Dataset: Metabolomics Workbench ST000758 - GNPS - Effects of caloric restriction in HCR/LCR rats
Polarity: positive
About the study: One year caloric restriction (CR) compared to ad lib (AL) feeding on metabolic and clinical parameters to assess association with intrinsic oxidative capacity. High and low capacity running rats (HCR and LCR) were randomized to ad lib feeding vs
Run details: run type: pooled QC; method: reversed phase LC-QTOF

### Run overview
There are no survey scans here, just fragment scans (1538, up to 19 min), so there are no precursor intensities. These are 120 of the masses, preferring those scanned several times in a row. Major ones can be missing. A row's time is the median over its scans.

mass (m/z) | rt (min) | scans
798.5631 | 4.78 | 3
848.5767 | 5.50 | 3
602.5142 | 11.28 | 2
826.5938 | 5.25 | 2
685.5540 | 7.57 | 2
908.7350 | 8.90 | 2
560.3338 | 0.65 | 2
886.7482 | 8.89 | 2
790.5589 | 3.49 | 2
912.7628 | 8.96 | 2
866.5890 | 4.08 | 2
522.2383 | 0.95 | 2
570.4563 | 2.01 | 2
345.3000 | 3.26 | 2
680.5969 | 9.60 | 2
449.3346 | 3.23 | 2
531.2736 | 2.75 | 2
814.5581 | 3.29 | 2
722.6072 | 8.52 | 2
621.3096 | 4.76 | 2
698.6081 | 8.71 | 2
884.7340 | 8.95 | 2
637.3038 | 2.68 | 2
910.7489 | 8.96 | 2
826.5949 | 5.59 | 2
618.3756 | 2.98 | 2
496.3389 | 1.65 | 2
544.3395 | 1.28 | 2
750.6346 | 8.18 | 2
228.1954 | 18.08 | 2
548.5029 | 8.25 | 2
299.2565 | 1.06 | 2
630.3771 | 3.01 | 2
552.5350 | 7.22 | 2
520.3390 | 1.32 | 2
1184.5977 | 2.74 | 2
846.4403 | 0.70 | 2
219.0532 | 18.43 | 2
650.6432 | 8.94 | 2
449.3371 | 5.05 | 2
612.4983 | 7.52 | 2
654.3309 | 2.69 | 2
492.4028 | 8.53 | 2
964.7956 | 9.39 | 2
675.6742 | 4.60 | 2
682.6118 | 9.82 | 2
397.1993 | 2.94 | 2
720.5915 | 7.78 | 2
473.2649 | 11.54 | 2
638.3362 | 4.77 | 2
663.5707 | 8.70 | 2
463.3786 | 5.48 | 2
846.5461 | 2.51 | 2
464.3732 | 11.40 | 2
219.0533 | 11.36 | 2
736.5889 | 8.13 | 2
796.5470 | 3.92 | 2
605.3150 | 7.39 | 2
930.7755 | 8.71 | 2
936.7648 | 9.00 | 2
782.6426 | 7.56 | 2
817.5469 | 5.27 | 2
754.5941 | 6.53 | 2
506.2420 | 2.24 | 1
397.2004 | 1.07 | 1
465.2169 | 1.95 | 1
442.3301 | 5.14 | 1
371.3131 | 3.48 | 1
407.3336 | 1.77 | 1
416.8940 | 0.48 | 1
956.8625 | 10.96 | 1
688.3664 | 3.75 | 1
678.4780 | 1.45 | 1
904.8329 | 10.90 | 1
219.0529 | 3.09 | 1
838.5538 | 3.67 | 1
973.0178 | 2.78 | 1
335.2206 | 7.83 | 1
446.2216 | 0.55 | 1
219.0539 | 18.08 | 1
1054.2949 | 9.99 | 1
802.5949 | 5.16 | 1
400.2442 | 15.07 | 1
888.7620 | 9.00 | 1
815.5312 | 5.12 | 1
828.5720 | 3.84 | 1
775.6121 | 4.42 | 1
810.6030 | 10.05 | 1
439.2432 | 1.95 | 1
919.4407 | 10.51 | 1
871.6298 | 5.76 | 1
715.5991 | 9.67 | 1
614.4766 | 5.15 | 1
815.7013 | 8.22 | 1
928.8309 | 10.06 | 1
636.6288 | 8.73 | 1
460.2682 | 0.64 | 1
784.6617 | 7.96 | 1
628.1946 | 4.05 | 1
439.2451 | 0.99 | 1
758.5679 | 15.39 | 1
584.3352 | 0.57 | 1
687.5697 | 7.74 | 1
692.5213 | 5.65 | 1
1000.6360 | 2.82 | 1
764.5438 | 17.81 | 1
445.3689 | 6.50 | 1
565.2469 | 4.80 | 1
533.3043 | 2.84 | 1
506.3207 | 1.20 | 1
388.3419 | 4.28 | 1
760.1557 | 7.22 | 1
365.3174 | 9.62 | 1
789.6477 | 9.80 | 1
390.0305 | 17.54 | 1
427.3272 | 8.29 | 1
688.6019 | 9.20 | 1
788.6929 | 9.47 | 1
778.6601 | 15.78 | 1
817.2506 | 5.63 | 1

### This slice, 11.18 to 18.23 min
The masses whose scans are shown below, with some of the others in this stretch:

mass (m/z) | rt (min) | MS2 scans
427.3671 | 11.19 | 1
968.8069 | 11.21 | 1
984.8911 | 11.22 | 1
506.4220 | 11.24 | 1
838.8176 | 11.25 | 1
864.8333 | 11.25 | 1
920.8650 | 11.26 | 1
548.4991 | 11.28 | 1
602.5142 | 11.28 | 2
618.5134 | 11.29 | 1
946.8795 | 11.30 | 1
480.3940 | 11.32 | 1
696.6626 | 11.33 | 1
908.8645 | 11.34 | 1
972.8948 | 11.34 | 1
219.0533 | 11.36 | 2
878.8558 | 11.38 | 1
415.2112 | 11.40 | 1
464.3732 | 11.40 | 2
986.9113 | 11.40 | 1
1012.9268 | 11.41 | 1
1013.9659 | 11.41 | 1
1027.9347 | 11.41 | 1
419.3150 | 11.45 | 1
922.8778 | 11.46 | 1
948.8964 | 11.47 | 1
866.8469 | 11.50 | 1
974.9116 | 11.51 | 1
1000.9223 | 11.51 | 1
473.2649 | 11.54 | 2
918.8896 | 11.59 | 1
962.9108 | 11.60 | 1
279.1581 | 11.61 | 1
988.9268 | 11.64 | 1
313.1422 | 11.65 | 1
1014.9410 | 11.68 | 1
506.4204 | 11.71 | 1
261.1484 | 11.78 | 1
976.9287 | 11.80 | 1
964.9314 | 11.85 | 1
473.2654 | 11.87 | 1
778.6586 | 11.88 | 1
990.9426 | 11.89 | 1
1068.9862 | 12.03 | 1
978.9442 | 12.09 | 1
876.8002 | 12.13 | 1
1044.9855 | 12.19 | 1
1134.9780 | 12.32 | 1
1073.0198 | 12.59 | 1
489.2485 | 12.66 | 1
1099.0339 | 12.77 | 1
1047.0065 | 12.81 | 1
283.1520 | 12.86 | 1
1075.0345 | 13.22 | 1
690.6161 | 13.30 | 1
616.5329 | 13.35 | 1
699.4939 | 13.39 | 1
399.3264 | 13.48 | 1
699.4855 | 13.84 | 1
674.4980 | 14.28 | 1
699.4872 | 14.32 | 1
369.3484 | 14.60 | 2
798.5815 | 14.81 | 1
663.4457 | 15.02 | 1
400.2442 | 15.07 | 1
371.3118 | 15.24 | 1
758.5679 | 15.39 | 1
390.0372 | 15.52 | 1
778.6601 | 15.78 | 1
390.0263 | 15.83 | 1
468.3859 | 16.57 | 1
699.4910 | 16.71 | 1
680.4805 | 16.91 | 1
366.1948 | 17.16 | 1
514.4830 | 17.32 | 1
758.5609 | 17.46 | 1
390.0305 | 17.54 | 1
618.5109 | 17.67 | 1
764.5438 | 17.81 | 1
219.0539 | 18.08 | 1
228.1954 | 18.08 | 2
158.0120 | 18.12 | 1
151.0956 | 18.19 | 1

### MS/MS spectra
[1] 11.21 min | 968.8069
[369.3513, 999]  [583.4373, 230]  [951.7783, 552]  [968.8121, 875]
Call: Ion formula probably C64H106NO5+. Estimated probability 0.56.
Peak assignments:
  m/z 968.8121 precursor
  m/z 951.7783 C64H103O5+ (loss of NH3)
  m/z 583.4373 C37H59O5+
  m/z 369.3513 C27H45+

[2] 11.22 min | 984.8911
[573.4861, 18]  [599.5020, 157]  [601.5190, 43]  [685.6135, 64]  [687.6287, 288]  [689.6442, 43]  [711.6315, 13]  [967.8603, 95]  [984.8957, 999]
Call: Composition C63H118NO6+; not identified further. Estimated probability 1.00. Class: Glycerolipids.
Peak assignments:
  m/z 984.8957 precursor
  m/z 711.6315 C47H83O4+
  m/z 689.6442 C45H85O4+
  m/z 687.6287 C45H83O4+
  m/z 685.6135 C45H81O4+
  m/z 601.5190 C39H69O4+
  m/z 599.5020 C39H67O4+
  m/z 573.4861 C37H65O4+

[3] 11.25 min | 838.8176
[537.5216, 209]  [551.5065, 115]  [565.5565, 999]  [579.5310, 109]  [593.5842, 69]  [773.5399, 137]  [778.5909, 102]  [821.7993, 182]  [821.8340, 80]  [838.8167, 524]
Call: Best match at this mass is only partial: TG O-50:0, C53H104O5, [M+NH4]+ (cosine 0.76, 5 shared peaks).

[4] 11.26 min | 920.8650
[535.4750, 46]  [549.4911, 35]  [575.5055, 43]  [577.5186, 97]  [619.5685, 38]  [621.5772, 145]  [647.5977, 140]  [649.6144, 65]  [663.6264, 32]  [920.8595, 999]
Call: Lipid: TG 55:1 (C58H110O6, [M+NH4]+).
Peak assignments:
  m/z 920.8595 precursor
  m/z 663.6264 C43H83O4+
  m/z 649.6144 C42H81O4+
  m/z 647.5977 C42H79O4+
  m/z 619.5685 C40H75O4+
  m/z 577.5186 C37H69O4+
  m/z 549.4911 C35H65O4+
  m/z 535.4750 C34H63O4+

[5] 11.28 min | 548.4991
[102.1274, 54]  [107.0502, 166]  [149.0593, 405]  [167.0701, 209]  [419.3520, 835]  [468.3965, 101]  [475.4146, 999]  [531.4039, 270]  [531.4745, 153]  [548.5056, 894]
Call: [M+NH4]+ of C35H62O3; probably Irganox 1076, CCCCCCCCCCCCCCCCCCOC(=O)CCc1cc(C(C)(C)C)c(O)c(C(C)(C)C)c1 or a near isomer. Estimated probability 0.85. Class: Fatty Acyls.
Peak assignments:
  m/z 548.5056 precursor
  m/z 531.4745 C35H63O3+ (loss of NH3)
  m/z 475.4146 C31H55O3+ (loss of C4H11N)
  m/z 419.3520 C27H47O3+
  m/z 167.0701 C9H11O3+
  m/z 149.0593 C9H9O2+
  m/z 107.0502 C7H7O+
Possible structures for C35H62O3 [M+NH4]+ (probability):
  Irganox 1076, CCCCCCCCCCCCCCCCCCOC(=O)CCc1cc(C(C)(C)C)c(O)c(C(C)(C)C)c1, p=0.38
  octadecyl 3-(2,3-ditert-butyl-4-hydroxyphenyl)propanoate, CCCCCCCCCCCCCCCCCCOC(=O)CCc1ccc(O)c(C(C)(C)C)c1C(C)(C)C, p=0.03
  not listed, p=0.59

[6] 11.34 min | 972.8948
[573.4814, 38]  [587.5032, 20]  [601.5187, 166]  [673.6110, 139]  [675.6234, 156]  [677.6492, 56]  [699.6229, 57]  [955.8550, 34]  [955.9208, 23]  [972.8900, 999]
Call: Composition C62H118NO6+; not identified further. This scan alone may not settle the call.

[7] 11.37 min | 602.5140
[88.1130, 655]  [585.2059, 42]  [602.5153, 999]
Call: Ion formula probably C38H68NO4+. Estimated probability 0.59.
Peak assignments:
  m/z 602.5153 precursor
  m/z 88.1130 C5H14N+

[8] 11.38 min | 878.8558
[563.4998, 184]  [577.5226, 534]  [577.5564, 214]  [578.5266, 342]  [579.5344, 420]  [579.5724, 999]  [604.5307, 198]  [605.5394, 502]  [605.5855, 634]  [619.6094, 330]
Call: Ion formula probably C56H112NO5+.
Peak assignments:
  m/z 605.5855 C40H77O3+
  m/z 579.5724 C38H75O3+
  m/z 579.5344 C37H71O4+
  m/z 577.5564 C38H73O3+

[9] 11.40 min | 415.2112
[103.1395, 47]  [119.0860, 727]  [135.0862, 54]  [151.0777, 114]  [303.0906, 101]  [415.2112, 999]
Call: Ion formula probably C24H31O6+. Estimated probability 0.86.
Peak assignments:
  m/z 415.2112 precursor
  m/z 119.0860 C9H11+

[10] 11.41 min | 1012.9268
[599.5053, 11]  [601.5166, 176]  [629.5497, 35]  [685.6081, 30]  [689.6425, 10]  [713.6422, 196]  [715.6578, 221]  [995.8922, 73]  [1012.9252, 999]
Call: Composition C65H122NO6+; not identified further. Estimated probability 1.00. Class: Glycerolipids.
Peak assignments:
  m/z 1012.9252 precursor
  m/z 715.6578 C47H87O4+
  m/z 713.6422 C47H85O4+
  m/z 689.6425 C45H85O4+
  m/z 629.5497 C41H73O4+
  m/z 601.5166 C39H69O4+
  m/z 599.5053 C39H67O4+

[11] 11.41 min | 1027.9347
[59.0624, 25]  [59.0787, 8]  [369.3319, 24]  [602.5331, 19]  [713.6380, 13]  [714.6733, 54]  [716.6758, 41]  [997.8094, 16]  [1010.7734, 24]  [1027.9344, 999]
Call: Composition C65H123N2O6+; not identified further. This ion alone may not settle the call. Estimated probability 0.96.
Peak assignments:
  m/z 1027.9344 precursor
  m/z 716.6758 C43H90NO6+
  m/z 713.6380 C42H85N2O6+
  m/z 602.5331 C35H72NO6+

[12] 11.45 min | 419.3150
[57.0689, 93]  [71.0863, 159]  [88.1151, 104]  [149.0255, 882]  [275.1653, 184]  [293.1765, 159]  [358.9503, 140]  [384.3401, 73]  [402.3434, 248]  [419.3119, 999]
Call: By mass alone: 71.0863 C5H11+, 57.0689 C4H9+.

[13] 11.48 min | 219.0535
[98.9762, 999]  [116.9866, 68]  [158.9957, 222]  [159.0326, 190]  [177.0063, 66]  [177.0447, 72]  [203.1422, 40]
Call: Reads as metal adduct ion. Estimated probability 0.60.

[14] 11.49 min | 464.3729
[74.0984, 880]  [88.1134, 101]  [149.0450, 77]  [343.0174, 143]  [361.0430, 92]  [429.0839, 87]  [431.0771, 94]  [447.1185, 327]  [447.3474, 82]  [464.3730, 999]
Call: Ion formula probably C28H50NO4+. This scan alone may not settle the call. Much of the strong signal is not assigned to this ion.

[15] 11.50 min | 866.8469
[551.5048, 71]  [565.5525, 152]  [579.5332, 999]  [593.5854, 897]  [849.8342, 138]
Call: Ion formula probably C55H112NO5+. This scan alone may not settle the call.

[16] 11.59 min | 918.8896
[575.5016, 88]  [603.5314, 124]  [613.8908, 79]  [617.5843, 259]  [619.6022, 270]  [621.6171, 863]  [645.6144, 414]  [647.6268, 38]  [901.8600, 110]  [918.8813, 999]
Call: Ion formula probably C59H116NO5+.
Peak assignments:
  m/z 918.8813 precursor
  m/z 901.8600 C59H113O5+ (loss of NH3)
  m/z 645.6144 C43H81O3+
  m/z 621.6171 C41H81O3+
  m/z 619.6022 C41H79O3+
  m/z 617.5843 C41H77O3+

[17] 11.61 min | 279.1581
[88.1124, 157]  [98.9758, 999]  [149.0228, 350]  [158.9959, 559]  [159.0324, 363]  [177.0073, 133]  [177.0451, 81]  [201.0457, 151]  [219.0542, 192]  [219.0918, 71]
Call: Likely calcium adduct ion: CaC10H27N2O4+. Estimated probability 0.73.

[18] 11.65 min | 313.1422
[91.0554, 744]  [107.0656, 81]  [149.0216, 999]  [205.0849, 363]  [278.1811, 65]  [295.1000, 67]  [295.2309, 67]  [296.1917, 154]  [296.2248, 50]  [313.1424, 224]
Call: Ion formula probably C19H21O4+. This scan alone may not settle the call.

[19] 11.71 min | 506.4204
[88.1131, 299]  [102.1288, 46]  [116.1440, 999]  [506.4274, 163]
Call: Formula candidates: C31H56NO4+ 0.59. By mass alone: 116.1440 C7H18N+.

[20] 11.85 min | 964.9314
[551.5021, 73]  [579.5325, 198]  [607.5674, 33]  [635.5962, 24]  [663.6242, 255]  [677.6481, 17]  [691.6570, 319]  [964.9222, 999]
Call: Ion formula probably C61H122NO6+.
Peak assignments:
  m/z 964.9222 precursor
  m/z 691.6570 C45H87O4+
  m/z 677.6481 C44H85O4+
  m/z 635.5962 C41H79O4+
  m/z 607.5674 C39H75O4+
  m/z 579.5325 C37H71O4+
  m/z 551.5021 C35H67O4+

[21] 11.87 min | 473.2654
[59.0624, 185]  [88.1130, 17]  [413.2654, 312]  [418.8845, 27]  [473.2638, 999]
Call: Ion formula probably C27H33N6O2+.

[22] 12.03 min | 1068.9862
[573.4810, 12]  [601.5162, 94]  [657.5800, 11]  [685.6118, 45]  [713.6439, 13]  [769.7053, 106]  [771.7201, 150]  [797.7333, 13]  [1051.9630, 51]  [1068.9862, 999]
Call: Likely formula C69H126O6 ([M+NH4]+, ion C69H130NO6+). Estimated probability 0.96.
Peak assignments:
  m/z 1068.9862 precursor
  m/z 1051.9630 C69H127O6+ (loss of NH3)
  m/z 771.7201 C51H95O4+
  m/z 769.7053 C51H93O4+
  m/z 713.6439 C47H85O4+
  m/z 685.6118 C45H81O4+
  m/z 657.5800 C43H77O4+
  m/z 601.5162 C39H69O4+

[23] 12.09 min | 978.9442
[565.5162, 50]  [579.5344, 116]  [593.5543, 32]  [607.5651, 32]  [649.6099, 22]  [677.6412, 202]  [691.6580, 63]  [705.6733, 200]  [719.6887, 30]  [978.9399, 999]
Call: Level 3: TG 59:0 | C62H120O6 | [M+NH4]+.
Peak assignments:
  m/z 978.9399 precursor
  m/z 719.6887 C47H91O4+
  m/z 705.6733 C46H89O4+
  m/z 691.6580 C45H87O4+
  m/z 677.6412 C44H85O4+
  m/z 649.6099 C42H81O4+
  m/z 607.5651 C39H75O4+
  m/z 593.5543 C38H73O4+
  m/z 579.5344 C37H71O4+
  m/z 565.5162 C36H69O4+

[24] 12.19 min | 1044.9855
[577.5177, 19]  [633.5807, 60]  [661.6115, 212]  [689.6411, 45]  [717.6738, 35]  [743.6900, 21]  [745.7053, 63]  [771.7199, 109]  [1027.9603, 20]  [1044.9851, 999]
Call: Ion formula probably C67H130NO6+.
Peak assignments:
  m/z 1044.9851 precursor
  m/z 1027.9603 C67H127O6+ (loss of NH3)
  m/z 771.7199 C51H95O4+
  m/z 745.7053 C49H93O4+
  m/z 743.6900 C49H91O4+
  m/z 717.6738 C47H89O4+
  m/z 689.6411 C45H85O4+
  m/z 661.6115 C43H81O4+
  m/z 633.5807 C41H77O4+
  m/z 577.5177 C37H69O4+

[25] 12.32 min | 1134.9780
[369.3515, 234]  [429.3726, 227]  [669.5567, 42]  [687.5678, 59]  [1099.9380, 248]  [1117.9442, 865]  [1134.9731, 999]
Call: Ion formula probably C71H133KNO6+. This ion alone may not settle the call. Estimated probability 0.72.
Peak assignments:
  m/z 1134.9731 precursor
  m/z 1117.9442 C71H130KO6+ (loss of NH3)
  m/z 1099.9380 C71H128KO5+ (loss of H2O + NH3)
  m/z 687.5678 C42H80KO4+
  m/z 669.5567 C42H78KO3+
  m/z 429.3726 C29H49O2+
  m/z 369.3515 C27H45+

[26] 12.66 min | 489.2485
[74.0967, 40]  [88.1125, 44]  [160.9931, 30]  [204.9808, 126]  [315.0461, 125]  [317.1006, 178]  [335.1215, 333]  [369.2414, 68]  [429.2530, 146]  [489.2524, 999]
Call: By mass alone: 88.1125 C5H14N+, 74.0967 C4H12N+.

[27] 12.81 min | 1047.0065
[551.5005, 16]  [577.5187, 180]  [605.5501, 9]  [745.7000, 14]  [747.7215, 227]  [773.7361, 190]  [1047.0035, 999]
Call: Likely formula C67H128O6 ([M+NH4]+, ion C67H132NO6+). Estimated probability 0.81.
Peak assignments:
  m/z 1047.0035 precursor
  m/z 773.7361 C51H97O4+
  m/z 747.7215 C49H95O4+
  m/z 605.5501 C39H73O4+
  m/z 577.5187 C37H69O4+

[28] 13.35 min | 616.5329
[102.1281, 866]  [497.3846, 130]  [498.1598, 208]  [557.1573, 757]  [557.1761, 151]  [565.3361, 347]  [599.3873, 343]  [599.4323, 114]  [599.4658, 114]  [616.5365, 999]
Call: By mass alone: 102.1281 C6H16N+.

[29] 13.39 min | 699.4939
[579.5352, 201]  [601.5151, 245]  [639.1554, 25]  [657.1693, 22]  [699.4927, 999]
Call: Likely formula C37H73O8P ([M+Na]+, ion C37H73NaO8P+). Estimated probability 0.80. Class: Glycerophospholipids.
Peak assignments:
  m/z 699.4927 precursor
  m/z 601.5151 C37H70NaO4+ (loss of H3PO4)
  m/z 579.5352 C35H72NaO4+

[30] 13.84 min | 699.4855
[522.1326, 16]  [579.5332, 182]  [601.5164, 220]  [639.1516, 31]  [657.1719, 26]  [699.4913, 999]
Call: Formula candidates: C39H73O6P2+ 0.10.

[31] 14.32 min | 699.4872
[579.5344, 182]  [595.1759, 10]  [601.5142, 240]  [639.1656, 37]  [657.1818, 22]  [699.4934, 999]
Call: Likely formula C37H73O8P ([M+Na]+, ion C37H73NaO8P+). Estimated probability 0.81. Class: Glycerophospholipids.
Peak assignments:
  m/z 699.4934 precursor
  m/z 601.5142 C37H70NaO4+ (loss of H3PO4)
  m/z 579.5344 C35H72NaO4+

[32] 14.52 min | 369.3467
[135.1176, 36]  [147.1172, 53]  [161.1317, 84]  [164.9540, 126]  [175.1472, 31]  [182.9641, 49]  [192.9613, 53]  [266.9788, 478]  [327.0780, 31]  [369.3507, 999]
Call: By mass alone: 161.1317 C12H17+, 147.1172 C11H15+, 135.1176 C10H15+.

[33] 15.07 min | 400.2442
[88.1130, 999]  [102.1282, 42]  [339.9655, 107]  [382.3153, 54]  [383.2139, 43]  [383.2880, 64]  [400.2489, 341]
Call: Formula candidates: C19H34N3O6+ 0.46. By mass alone: 88.1130 C5H14N+.

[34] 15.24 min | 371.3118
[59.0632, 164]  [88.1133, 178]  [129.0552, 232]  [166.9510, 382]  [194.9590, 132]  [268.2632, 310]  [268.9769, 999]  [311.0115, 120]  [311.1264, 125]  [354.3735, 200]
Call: By mass alone: 129.0552 C6H9O3+.

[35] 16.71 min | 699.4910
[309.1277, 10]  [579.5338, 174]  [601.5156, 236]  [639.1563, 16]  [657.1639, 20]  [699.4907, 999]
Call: Tentatively the lipid PA 34:0 (C37H73O8P, [M+Na]+). This spectrum alone may not be enough to confirm it. Estimated probability 0.51.
Peak assignments:
  m/z 699.4907 precursor
  m/z 601.5156 C37H70NaO4+ (loss of H3PO4)
  m/z 579.5338 C35H72NaO4+

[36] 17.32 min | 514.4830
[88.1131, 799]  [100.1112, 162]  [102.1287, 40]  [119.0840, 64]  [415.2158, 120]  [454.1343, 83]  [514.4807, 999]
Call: Formula candidates: C31H64NO4+ 0.80. By mass alone: 100.1112 C6H14N+, 88.1131 C5H14N+.

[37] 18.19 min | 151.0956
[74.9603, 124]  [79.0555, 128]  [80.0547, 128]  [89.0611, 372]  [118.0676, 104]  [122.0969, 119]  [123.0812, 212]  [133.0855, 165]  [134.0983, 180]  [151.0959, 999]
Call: Ion formula probably C6H15O4+. This scan alone may not settle the call.

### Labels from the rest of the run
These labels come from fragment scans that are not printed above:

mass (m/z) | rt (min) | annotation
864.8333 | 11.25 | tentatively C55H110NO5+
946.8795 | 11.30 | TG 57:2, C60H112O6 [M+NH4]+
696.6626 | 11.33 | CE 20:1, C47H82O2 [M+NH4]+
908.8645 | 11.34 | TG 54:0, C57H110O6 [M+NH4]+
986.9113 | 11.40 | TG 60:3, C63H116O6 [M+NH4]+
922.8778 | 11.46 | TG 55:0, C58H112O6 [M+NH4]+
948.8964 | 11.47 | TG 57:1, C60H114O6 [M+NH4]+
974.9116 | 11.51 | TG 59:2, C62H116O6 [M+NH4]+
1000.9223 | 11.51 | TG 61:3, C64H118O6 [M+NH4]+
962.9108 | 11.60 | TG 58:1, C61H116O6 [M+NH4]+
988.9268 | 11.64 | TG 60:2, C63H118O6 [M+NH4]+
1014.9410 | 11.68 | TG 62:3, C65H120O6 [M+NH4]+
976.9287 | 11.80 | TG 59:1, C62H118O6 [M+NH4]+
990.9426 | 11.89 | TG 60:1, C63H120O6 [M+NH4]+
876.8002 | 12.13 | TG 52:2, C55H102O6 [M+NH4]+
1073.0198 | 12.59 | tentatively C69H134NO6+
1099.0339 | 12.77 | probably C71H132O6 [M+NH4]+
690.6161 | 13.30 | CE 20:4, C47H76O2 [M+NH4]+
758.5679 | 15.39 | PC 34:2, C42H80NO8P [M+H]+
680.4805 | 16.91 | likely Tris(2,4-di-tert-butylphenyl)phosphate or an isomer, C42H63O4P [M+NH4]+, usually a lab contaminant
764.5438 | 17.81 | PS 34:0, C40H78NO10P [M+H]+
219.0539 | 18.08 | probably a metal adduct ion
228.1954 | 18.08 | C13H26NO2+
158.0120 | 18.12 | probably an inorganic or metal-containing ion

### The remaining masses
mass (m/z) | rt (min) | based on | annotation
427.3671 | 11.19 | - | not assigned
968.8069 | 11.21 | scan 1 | tentatively C64H106NO5+
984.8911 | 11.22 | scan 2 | C63H118NO6+
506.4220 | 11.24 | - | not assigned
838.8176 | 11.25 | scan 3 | not assigned
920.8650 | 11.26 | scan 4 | TG 55:1, C58H110O6 [M+NH4]+
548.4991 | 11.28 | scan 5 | likely Irganox 1076 or an isomer, C35H62O3 [M+NH4]+, usually a lab contaminant
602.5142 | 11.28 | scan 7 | tentatively C38H68NO4+
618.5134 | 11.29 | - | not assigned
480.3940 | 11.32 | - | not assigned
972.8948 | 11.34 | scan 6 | probably C62H118NO6+
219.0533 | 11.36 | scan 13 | probably a metal adduct ion
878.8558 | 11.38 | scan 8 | tentatively C56H112NO5+
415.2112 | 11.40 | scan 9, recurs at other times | tentatively C24H31O6+ (perhaps background, or a peak's tail)
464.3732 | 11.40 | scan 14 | tentatively C28H50NO4+ (the spectrum may be mixed)
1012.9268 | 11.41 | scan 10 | C65H122NO6+
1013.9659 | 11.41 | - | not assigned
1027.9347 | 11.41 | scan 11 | probably C65H123N2O6+
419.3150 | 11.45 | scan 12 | not assigned
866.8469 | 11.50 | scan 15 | tentatively C55H112NO5+
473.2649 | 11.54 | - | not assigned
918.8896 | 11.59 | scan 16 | tentatively C59H116NO5+
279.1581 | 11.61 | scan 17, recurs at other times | probably a calcium adduct ion (perhaps background, or a peak's tail)
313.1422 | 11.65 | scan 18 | tentatively C19H21O4+
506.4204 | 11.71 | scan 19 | not assigned
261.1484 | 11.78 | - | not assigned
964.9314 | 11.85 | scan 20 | tentatively C61H122NO6+
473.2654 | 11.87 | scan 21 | tentatively C27H33N6O2+
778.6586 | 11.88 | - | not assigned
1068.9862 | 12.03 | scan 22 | probably C69H126O6 [M+NH4]+
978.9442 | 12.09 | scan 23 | TG 59:0, C62H120O6 [M+NH4]+
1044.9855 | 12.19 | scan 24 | tentatively C67H130NO6+
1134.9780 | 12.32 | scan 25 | tentatively C71H133KNO6+
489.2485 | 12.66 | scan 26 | not assigned
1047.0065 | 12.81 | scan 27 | probably C67H128O6 [M+NH4]+
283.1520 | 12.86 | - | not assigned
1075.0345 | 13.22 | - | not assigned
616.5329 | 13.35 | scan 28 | not assigned
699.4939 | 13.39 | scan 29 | probably C37H73O8P [M+Na]+
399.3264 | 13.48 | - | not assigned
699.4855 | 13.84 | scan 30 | not assigned
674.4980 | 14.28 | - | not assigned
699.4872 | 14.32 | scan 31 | probably C37H73O8P [M+Na]+
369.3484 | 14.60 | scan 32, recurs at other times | not assigned (perhaps background, or a peak's tail)
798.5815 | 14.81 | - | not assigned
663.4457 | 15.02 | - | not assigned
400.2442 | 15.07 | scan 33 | not assigned
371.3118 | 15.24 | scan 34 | not assigned
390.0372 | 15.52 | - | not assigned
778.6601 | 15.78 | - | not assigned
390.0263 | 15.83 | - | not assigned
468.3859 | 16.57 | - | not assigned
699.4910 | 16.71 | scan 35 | tentatively PA 34:0, C37H73O8P [M+Na]+
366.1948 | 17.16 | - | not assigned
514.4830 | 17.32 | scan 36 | not assigned
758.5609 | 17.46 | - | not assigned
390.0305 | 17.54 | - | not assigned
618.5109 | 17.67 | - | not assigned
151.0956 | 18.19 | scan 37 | tentatively C6H15O4+